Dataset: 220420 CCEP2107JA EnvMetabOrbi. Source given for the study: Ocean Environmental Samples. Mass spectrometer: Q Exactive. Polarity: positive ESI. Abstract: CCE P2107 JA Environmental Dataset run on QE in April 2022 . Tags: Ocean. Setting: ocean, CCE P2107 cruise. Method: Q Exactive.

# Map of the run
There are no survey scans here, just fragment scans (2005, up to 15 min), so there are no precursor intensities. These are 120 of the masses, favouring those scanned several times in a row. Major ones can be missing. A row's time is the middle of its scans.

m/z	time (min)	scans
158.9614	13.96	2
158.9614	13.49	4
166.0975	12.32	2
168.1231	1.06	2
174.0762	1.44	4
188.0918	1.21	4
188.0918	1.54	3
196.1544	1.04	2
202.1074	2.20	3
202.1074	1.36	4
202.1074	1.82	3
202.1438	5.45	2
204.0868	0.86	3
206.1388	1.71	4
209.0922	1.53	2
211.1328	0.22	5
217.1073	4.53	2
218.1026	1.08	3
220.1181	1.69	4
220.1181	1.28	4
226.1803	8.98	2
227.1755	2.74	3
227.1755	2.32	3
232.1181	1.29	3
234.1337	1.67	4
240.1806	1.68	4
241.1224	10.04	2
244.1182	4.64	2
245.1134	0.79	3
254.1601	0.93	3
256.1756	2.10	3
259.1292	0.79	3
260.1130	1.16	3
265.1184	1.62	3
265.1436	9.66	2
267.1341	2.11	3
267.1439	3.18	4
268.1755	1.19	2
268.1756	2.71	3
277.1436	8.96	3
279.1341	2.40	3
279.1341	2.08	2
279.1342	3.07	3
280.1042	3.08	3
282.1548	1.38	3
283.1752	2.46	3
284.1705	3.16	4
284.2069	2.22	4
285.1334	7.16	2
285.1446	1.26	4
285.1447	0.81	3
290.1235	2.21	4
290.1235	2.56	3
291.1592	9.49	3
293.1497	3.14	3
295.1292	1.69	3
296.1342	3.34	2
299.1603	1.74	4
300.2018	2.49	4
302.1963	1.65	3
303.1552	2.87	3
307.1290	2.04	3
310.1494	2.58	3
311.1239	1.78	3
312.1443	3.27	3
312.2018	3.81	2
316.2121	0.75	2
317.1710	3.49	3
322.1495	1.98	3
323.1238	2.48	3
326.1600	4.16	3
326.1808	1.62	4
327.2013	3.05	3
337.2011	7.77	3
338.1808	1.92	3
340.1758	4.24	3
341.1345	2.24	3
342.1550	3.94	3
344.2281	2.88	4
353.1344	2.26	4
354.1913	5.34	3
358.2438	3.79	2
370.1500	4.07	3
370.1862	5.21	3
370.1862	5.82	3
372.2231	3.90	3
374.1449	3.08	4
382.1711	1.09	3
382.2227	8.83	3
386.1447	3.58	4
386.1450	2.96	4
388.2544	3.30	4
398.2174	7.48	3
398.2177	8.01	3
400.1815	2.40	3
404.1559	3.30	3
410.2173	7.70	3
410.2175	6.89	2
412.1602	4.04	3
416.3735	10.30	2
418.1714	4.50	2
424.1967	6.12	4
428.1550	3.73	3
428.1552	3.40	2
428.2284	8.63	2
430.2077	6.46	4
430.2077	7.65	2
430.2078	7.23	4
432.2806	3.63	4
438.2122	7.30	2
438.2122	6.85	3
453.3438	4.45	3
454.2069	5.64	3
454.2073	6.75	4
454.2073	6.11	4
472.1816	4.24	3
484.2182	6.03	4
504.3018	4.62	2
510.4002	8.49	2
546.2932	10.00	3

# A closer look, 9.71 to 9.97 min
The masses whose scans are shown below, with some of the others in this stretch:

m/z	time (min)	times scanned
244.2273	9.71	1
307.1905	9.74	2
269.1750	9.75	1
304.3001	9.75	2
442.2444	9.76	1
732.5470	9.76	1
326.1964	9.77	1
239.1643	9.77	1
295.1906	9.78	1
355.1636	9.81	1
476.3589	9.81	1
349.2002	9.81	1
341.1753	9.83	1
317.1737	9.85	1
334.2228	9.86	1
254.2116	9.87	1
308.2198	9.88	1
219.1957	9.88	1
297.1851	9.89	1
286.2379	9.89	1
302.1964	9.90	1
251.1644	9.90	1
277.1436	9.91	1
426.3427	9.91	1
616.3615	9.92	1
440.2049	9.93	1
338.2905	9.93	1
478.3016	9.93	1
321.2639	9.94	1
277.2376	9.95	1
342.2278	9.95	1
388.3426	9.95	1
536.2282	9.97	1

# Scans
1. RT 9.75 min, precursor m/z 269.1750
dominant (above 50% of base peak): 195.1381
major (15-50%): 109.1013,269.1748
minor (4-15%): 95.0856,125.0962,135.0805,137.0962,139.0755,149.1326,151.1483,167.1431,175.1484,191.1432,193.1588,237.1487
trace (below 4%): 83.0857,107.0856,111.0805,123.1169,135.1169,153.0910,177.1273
C15H25O4+; most likely C15H24O4 as [M+H]+. No structure assigned.
Peak assignments: 95.0856: C7H11+ loss of C8H14O4; 109.1013: C8H13+ loss of C7H12O4; 125.0962: C8H13O+ loss of C7H12O3; 135.0805: C9H11O+ loss of C6H14O3; 137.0962: C9H13O+ loss of C6H12O3; 139.0755: C8H11O2+ loss of C7H14O2; 149.1326: C11H17+ loss of C4H8O4; 151.1483: C11H19+ loss of C4H6O4; 167.1431: C11H19O+ loss of C4H6O3; 175.1484: C13H19+ loss of C2H6O4; 191.1432: C13H19O+ loss of C2H6O3; 193.1588: C13H21O+ loss of C2H4O3; 195.1381: C12H19O2+ loss of C3H6O2; 237.1487: C14H21O3+ loss of CH4O; 269.1748: C15H25O4+ precursor

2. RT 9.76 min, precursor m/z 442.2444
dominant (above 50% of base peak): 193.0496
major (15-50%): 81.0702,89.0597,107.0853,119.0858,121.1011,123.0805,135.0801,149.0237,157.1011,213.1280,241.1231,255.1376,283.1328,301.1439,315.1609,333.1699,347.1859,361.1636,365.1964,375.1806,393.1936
Small ions: 157.1011 C12H13+, 135.0801 C9H11O+, 123.0805 C8H11O+, 121.1011 C9H13+, 119.0858 C9H11+, 107.0853 C8H11+, 89.0597 C4H9O2+, 81.0702 C6H9+. Possible markers: 89.0597 (polyethylene glycol unit).

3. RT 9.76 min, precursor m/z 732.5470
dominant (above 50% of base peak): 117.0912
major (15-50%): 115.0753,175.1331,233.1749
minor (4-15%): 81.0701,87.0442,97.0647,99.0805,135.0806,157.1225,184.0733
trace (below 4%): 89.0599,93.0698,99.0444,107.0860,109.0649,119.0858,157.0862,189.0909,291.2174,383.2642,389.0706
[M+NH4]+ of C36H74O13; best candidate, uncertain: PPG (12), CC(O)COC(C)COC(C)COC(C)COC(C)COC(C)COC(C)COC(C)COC(C)COC(C)COC(C)COC(C)CO.
Peak assignments: 81.0701: C6H9+; 87.0442: C4H7O2+; 97.0647: C6H9O+; 99.0805: C6H11O+; 115.0753: C6H11O2+; 117.0912: C6H13O2+; 135.0806: C9H11O+; 157.1225: C9H17O2+; 175.1331: C9H19O3+; 233.1749: C12H25O4+
Possible structures for C36H74O13 [M+NH4]+ (probability): PPG (12), CC(O)COC(C)COC(C)COC(C)COC(C)COC(C)COC(C)COC(C)COC(C)COC(C)COC(C)COC(C)CO, p=0.67; OCCCOCCCOCCCOCCCOCCCOCCCOCCCOCCCOCCCOCCCOCCCOCCCO, p=0.05; none of these, p=0.28

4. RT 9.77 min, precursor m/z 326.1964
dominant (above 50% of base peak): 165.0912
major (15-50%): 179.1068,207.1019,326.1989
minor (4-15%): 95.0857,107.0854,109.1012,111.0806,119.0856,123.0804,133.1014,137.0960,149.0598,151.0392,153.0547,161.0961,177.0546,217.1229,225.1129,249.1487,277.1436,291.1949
Composition C17H28NO5+; not identified further.
Peak assignments: 95.0857: C7H11+; 107.0854: C8H11+; 109.1012: C8H13+; 111.0806: C7H11O+; 119.0856: C9H11+; 123.0804: C8H11O+; 133.1014: C10H13+ loss of C7H15NO5; 137.0960: C9H13O+ loss of C8H15NO4; 149.0598: C9H9O2+ loss of C8H19NO3; 151.0392: C8H7O3+ loss of C9H21NO2; 153.0547: C8H9O3+ loss of C9H19NO2; 161.0961: C11H13O+ loss of C6H15NO4; 165.0912: C10H13O2+ loss of C7H15NO3; 177.0546: C10H9O3+; 179.1068: C11H15O2+ loss of C6H13NO3; 207.1019: C12H15O3+ loss of C5H13NO2; 217.1229: C14H17O2+; 225.1129: C12H17O4+ loss of C5H11NO; 249.1487: C15H21O3+ loss of C2H7NO2; 277.1436: C16H21O4+; 326.1989: C17H28NO5+ precursor

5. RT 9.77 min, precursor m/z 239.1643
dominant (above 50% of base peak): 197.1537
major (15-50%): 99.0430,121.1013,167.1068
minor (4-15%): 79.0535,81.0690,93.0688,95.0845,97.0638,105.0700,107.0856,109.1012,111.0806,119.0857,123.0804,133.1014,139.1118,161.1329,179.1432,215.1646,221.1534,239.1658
Composition C14H23O3+; not identified further.
Peak assignments: 79.0535: C6H7+ loss of C8H16O3; 105.0700: C8H9+ loss of C6H14O3; 107.0856: C8H11+ loss of C6H12O3; 109.1012: C8H13+ loss of C6H10O3; 111.0806: C7H11O+ loss of C7H12O2; 119.0857: C9H11+ loss of C5H12O3; 121.1013: C9H13+ loss of C5H10O3; 123.0804: C8H11O+ loss of C6H12O2; 133.1014: C10H13+ loss of C4H10O3; 139.1118: C9H15O+ loss of C5H8O2; 161.1329: C12H17+ loss of C2H6O3; 167.1068: C10H15O2+ loss of C4H8O; 179.1432: C12H19O+ loss of C2H4O2; 197.1537: C12H21O2+ loss of C2H2O; 221.1534: C14H21O2+ loss of H2O; 239.1658: C14H23O3+ precursor

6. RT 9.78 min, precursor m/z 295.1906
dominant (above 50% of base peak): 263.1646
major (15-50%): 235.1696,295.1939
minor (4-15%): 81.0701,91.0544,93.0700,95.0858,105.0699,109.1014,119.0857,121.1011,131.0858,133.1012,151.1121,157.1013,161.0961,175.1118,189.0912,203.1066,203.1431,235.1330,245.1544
Composition C17H27O4+; not identified further.
Peak assignments: 81.0701: C6H9+; 91.0544: C7H7+; 93.0700: C7H9+; 95.0858: C7H11+; 105.0699: C8H9+ loss of C9H18O4; 109.1014: C8H13+ loss of C9H14O4; 119.0857: C9H11+ loss of C8H16O4; 121.1011: C9H13+ loss of C8H14O4; 131.0858: C10H11+ loss of C7H16O4; 133.1012: C10H13+ loss of C7H14O4; 151.1121: C10H15O+ loss of C7H12O3; 157.1013: C12H13+; 161.0961: C11H13O+ loss of C6H14O3; 175.1118: C12H15O+ loss of C5H12O3; 203.1431: C14H19O+ loss of C3H8O3; 235.1330: C14H19O3+ loss of C3H8O; 235.1696: C15H23O2+ loss of C2H4O2; 245.1544: C16H21O2+; 263.1646: C16H23O3+ loss of CH4O; 295.1939: C17H27O4+ precursor

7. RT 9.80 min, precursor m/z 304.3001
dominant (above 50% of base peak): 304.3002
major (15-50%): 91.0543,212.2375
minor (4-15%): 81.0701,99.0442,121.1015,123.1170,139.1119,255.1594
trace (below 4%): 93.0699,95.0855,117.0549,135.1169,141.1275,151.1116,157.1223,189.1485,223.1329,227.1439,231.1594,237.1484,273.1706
Composition C21H38N+; not identified further.
Peak assignments: 81.0701: C6H9+; 91.0543: C7H7+; 93.0699: C7H9+; 95.0855: C7H11+; 121.1015: C9H13+ loss of C12H25N; 123.1170: C9H15+ loss of C12H23N; 135.1169: C10H15+ loss of C11H23N; 212.2375: C14H30N+ loss of C7H8; 304.3002: C21H38N+ precursor

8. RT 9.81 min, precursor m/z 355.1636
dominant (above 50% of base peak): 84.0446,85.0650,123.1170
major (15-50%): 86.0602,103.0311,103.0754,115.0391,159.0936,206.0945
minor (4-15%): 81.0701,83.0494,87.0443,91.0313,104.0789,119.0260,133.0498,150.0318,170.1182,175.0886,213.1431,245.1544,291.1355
Small ions: 170.1182 C9H16NO2+, 133.0498 C5H9O4+, 123.1170 C9H15+, 115.0391 C5H7O3+, 103.0754 C5H11O2+, 87.0443 C4H7O2+, 86.0602 C4H8NO+, 85.0650 C5H9O+, 84.0446 C4H6NO+, 83.0494 C5H7O+, 81.0701 C6H9+. Possible markers: 84.0446 (glutamate or glutamine fragment).

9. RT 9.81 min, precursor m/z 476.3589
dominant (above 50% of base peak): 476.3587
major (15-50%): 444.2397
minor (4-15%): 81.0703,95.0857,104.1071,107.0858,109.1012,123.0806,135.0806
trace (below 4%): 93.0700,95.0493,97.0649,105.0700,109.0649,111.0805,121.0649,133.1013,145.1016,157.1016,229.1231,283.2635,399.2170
Small ions: 157.1016 C12H13+, 145.1016 C11H13+, 135.0806 C9H11O+, 133.1013 C10H13+, 123.0806 C8H11O+, 121.0649 C8H9O+, 111.0805 C7H11O+, 109.1012 C8H13+, 109.0649 C7H9O+, 107.0858 C8H11+, 105.0700 C8H9+, 104.1071 C5H14NO+, 97.0649 C6H9O+, 95.0857 C7H11+, 95.0493 C6H7O+, 93.0700 C7H9+, 81.0703 C6H9+. Possible markers: 104.1071 (choline).

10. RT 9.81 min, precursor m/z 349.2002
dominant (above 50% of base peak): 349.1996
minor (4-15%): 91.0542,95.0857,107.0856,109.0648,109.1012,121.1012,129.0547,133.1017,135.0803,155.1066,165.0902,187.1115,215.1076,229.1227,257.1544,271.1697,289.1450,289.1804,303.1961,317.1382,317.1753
C20H29O5+; most likely C20H28O5 as [M+H]+. No structure assigned.
Peak assignments: 91.0542: C7H7+; 95.0857: C7H11+; 107.0856: C8H11+; 109.0648: C7H9O+; 109.1012: C8H13+; 121.1012: C9H13+; 129.0547: C6H9O3+; 133.1017: C10H13+; 135.0803: C9H11O+; 155.1066: C9H15O2+ loss of C11H14O3; 165.0902: C10H13O2+ loss of C10H16O3; 187.1115: C13H15O+ loss of C7H14O4; 215.1076: C14H15O2+ loss of C6H14O3; 229.1227: C15H17O2+ loss of C5H12O3; 257.1544: C17H21O2+ loss of C3H8O3; 271.1697: C18H23O2+ loss of C2H6O3; 289.1804: C18H25O3+ loss of C2H4O2; 303.1961: C19H27O3+ loss of CH2O2; 317.1753: C19H25O4+ loss of CH4O; 349.1996: C20H29O5+ precursor

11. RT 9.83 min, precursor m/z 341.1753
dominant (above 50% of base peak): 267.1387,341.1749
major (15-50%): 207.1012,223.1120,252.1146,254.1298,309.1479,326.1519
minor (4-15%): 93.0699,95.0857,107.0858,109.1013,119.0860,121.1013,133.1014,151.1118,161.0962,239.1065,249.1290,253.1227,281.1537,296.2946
Composition C21H25O4+; not identified further.
Peak assignments: 93.0699: C7H9+; 95.0857: C7H11+; 107.0858: C8H11+; 109.1013: C8H13+; 119.0860: C9H11+; 121.1013: C9H13+; 133.1014: C10H13+; 151.1118: C10H15O+ loss of C11H10O3; 161.0962: C11H13O+ loss of C10H12O3; 207.1012: C12H15O3+ loss of C9H10O; 223.1120: C16H15O+ loss of C5H10O3; 239.1065: C16H15O2+ loss of C5H10O2; 252.1146: C17H16O2+•; 253.1227: C17H17O2+ loss of C4H8O2; 254.1298: C17H18O2+•; 267.1387: C18H19O2+ loss of C3H6O2; 281.1537: C19H21O2+ loss of C2H4O2; 326.1519: C20H22O4+•; 341.1749: C21H25O4+ precursor

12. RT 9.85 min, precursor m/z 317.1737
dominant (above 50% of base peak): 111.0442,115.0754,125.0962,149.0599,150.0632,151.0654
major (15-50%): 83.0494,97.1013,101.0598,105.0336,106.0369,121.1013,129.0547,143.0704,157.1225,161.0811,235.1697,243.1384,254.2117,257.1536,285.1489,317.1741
Composition C19H25O4+; not identified further.
Peak assignments: 83.0494: C5H7O+; 97.1013: C7H13+; 101.0598: C5H9O2+; 105.0336: C7H5O+; 111.0442: C6H7O2+; 115.0754: C6H11O2+; 121.1013: C9H13+ loss of C10H12O4; 125.0962: C8H13O+ loss of C11H12O3; 129.0547: C6H9O3+ loss of C13H16O; 143.0704: C7H11O3+ loss of C12H14O; 149.0599: C9H9O2+ loss of C10H16O2; 157.1225: C9H17O2+ loss of C10H8O2; 161.0811: C7H13O4+ loss of C12H12; 235.1697: C15H23O2+ loss of C4H2O2; 243.1384: C16H19O2+ loss of C3H6O2; 257.1536: C17H21O2+ loss of C2H4O2; 285.1489: C18H21O3+ loss of CH4O; 317.1741: C19H25O4+ precursor

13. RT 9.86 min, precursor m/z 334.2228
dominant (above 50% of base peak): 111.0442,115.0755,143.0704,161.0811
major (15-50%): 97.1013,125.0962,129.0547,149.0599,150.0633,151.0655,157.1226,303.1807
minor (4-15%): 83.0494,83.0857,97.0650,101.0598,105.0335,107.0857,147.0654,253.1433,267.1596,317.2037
C16H32NO6+; most likely C16H28O6 as [M+NH4]+. No structure assigned. Class: Fatty Acyls.
Peak assignments: 83.0494: C5H7O+; 83.0857: C6H11+; 97.0650: C6H9O+; 97.1013: C7H13+; 101.0598: C5H9O2+; 105.0335: C7H5O+; 107.0857: C8H11+; 111.0442: C6H7O2+; 115.0755: C6H11O2+; 125.0962: C8H13O+; 129.0547: C6H9O3+; 143.0704: C7H11O3+ loss of C9H21NO3; 147.0654: C6H11O4+ loss of C10H21NO2; 149.0599: C9H9O2+; 157.1226: C9H17O2+ loss of C7H15NO4; 161.0811: C7H13O4+ loss of C9H19NO2; 253.1433: C14H21O4+; 267.1596: C15H23O4+; 303.1807: C15H27O6+ loss of CH5N

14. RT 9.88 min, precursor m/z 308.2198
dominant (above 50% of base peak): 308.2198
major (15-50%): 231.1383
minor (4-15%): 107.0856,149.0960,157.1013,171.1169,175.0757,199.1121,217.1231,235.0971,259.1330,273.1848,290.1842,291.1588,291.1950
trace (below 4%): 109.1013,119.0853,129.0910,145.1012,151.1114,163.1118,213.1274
Composition C16H31NNaO3+; not identified further. Another ion of the same compound would help confirm this.

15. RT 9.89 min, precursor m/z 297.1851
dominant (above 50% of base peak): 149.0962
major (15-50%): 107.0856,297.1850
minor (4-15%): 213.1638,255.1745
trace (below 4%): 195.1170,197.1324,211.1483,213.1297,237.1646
Composition C20H25O2+; not identified further.
Peak assignments: 107.0856: C8H11+ loss of C12H14O2; 149.0962: C10H13O+ loss of C10H12O; 213.1638: C16H21+ loss of C4H4O2; 255.1745: C18H23O+ loss of C2H2O; 297.1850: C20H25O2+ precursor

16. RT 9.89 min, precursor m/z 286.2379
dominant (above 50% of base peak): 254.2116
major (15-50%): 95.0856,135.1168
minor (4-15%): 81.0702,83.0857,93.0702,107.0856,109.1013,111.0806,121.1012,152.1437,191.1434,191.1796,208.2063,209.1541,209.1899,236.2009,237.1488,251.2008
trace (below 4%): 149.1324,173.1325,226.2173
Composition C16H32NO3+; not identified further.
Peak assignments: 81.0702: C6H9+; 83.0857: C6H11+; 93.0702: C7H9+; 95.0856: C7H11+ loss of C9H21NO3; 107.0856: C8H11+; 109.1013: C8H13+ loss of C8H19NO3; 111.0806: C7H11O+ loss of C9H21NO2; 121.1012: C9H13+; 135.1168: C10H15+; 152.1437: C10H18N+ loss of C6H14O3; 191.1434: C13H19O+; 191.1796: C14H23+; 208.2063: C14H26N+ loss of C2H6O3; 209.1541: C13H21O2+; 209.1899: C14H25O+ loss of C2H7NO2; 236.2009: C15H26NO+; 251.2008: C16H27O2+ loss of H2O + NH3; 254.2116: C15H28NO2+ loss of CH4O

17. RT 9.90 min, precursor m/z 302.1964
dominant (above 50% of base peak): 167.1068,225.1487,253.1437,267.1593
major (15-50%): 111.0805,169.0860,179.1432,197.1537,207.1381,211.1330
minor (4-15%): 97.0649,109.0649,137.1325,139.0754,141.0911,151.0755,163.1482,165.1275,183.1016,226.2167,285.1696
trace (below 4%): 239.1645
Composition C15H28NO5+; not identified further.
Peak assignments: 97.0649: C6H9O+; 109.0649: C7H9O+ loss of C8H19NO4; 111.0805: C7H11O+ loss of C8H17NO4; 137.1325: C10H17+ loss of C5H11NO5; 139.0754: C8H11O2+ loss of C7H17NO3; 141.0911: C8H13O2+ loss of C7H15NO3; 151.0755: C9H11O2+; 163.1482: C12H19+ loss of C3H9NO5; 165.1275: C11H17O+ loss of C4H11NO4; 167.1068: C10H15O2+ loss of C5H13NO3; 169.0860: C9H13O3+ loss of C6H15NO2; 179.1432: C12H19O+ loss of C3H9NO4; 183.1016: C10H15O3+ loss of C5H13NO2; 197.1537: C12H21O2+ loss of C3H7NO3; 207.1381: C13H19O2+; 211.1330: C12H19O3+ loss of C3H9NO2; 225.1487: C13H21O3+ loss of C2H7NO2; 253.1437: C14H21O4+; 267.1593: C15H23O4+ loss of H2O + NH3; 285.1696: C15H25O5+ loss of NH3

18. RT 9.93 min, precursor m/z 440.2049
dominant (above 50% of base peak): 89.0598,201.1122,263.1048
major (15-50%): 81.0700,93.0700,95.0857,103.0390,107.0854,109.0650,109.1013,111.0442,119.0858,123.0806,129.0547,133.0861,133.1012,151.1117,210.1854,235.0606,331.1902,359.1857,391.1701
Ranked ion formulas (unconfirmed): C18H35NO9P+ 0.15. Small ions: 151.1117 C10H15O+, 133.1012 C10H13+, 133.0861 C6H13O3+, 129.0547 C6H9O3+, 123.0806 C8H11O+, 119.0858 C9H11+, 111.0442 C6H7O2+, 109.1013 C8H13+, 109.0650 C7H9O+, 107.0854 C8H11+, 103.0390 C4H7O3+, 95.0857 C7H11+, 93.0700 C7H9+, 89.0598 C4H9O2+, 81.0700 C6H9+. Possible markers: 133.0861 (polyethylene glycol unit), 89.0598 (polyethylene glycol unit).

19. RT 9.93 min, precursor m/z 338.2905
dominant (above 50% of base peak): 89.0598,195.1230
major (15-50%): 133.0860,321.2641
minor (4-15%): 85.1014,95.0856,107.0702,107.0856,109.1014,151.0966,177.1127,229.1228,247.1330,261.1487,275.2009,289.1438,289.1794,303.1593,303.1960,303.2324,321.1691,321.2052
C17H40NO5+; most likely C17H36O5 as [M+NH4]+. No structure assigned.
Peak assignments: 85.1014: C6H13+; 95.0856: C7H11+; 107.0702: C4H11O3+; 107.0856: C8H11+; 109.1014: C8H13+; 151.0966: C6H15O4+ loss of C11H25NO; 195.1230: C8H19O5+ loss of C9H21N; 321.2641: C17H37O5+ loss of NH3
Possible structures for C17H36O5 [M+NH4]+ (probability): 2-[2-[2-(2-nonoxyethoxy)ethoxy]ethoxy]ethanol, CCCCCCCCCOCCOCCOCCOCCO, p=0.34; 2-[2-[2-[2-(7-methyloctoxy)ethoxy]ethoxy]ethoxy]ethanol, CC(C)CCCCCCOCCOCCOCCOCCO, p=0.06; none of these, p=0.60

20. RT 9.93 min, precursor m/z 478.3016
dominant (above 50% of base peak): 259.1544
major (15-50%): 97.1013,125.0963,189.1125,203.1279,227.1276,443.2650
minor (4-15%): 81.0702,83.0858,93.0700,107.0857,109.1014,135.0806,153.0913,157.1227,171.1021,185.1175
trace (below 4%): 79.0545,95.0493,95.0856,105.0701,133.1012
Best ion formula, uncertain: C23H44NO9+.
Peak assignments: 81.0702: C6H9+; 83.0858: C6H11+; 93.0700: C7H9+; 97.1013: C7H13+; 107.0857: C8H11+; 109.1014: C8H13+; 125.0963: C8H13O+; 135.0806: C9H11O+; 153.0913: C9H13O2+; 157.1227: C9H17O2+; 171.1021: C9H15O3+; 185.1175: C10H17O3+; 189.1125: C9H17O4+; 203.1279: C10H19O4+; 227.1276: C12H19O4+; 259.1544: C13H23O5+; 443.2650: C23H39O8+ loss of H2O + NH3

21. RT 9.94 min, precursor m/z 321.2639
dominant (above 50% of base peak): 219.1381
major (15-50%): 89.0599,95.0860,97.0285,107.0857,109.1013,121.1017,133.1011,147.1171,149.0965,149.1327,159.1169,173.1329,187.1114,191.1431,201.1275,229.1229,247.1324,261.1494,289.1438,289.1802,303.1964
Elutes with scan 19, and together they fit one molecule, C17H36O5, as [M+NH4]+ there and [M+H]+ here. That would make the ion C17H37O5+.

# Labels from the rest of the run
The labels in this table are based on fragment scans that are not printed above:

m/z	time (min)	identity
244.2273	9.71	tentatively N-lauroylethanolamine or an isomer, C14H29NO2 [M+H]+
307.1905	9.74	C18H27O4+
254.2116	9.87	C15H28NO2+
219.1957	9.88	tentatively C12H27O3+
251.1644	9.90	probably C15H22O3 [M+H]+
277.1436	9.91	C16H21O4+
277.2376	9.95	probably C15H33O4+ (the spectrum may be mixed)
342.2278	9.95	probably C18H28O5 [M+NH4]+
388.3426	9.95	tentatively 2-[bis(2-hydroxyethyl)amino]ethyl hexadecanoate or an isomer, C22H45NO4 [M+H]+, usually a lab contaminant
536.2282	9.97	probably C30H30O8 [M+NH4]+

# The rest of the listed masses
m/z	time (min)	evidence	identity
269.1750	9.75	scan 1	probably C15H24O4 [M+H]+
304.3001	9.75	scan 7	C21H38N+
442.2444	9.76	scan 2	not assigned
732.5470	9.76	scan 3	tentatively PPG (12), C36H74O13 [M+NH4]+, usually a lab contaminant
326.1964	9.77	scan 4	C17H28NO5+
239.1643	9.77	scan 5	C14H23O3+
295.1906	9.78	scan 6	C17H27O4+
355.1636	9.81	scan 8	not assigned
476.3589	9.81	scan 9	not assigned
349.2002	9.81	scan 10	probably C20H28O5 [M+H]+
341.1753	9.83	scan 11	C21H25O4+
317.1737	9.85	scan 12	C19H25O4+
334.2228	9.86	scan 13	probably C16H28O6 [M+NH4]+
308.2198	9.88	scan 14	probably C16H31NNaO3+
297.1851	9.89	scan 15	C20H25O2+
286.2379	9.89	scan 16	C16H32NO3+
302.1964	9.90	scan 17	C15H28NO5+
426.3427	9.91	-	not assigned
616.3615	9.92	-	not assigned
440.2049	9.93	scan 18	not assigned
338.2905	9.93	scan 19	probably C17H36O5 [M+NH4]+
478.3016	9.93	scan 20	tentatively C23H44NO9+
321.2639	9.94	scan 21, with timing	probably [M+H]+ of the molecule that gives 338.2905 (C17H36O5)

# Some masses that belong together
- At 9.93 min, 2 masses probably come from one molecule, C17H36O5: 338.2905 [M+NH4]+ and 321.2639 [M+H]+.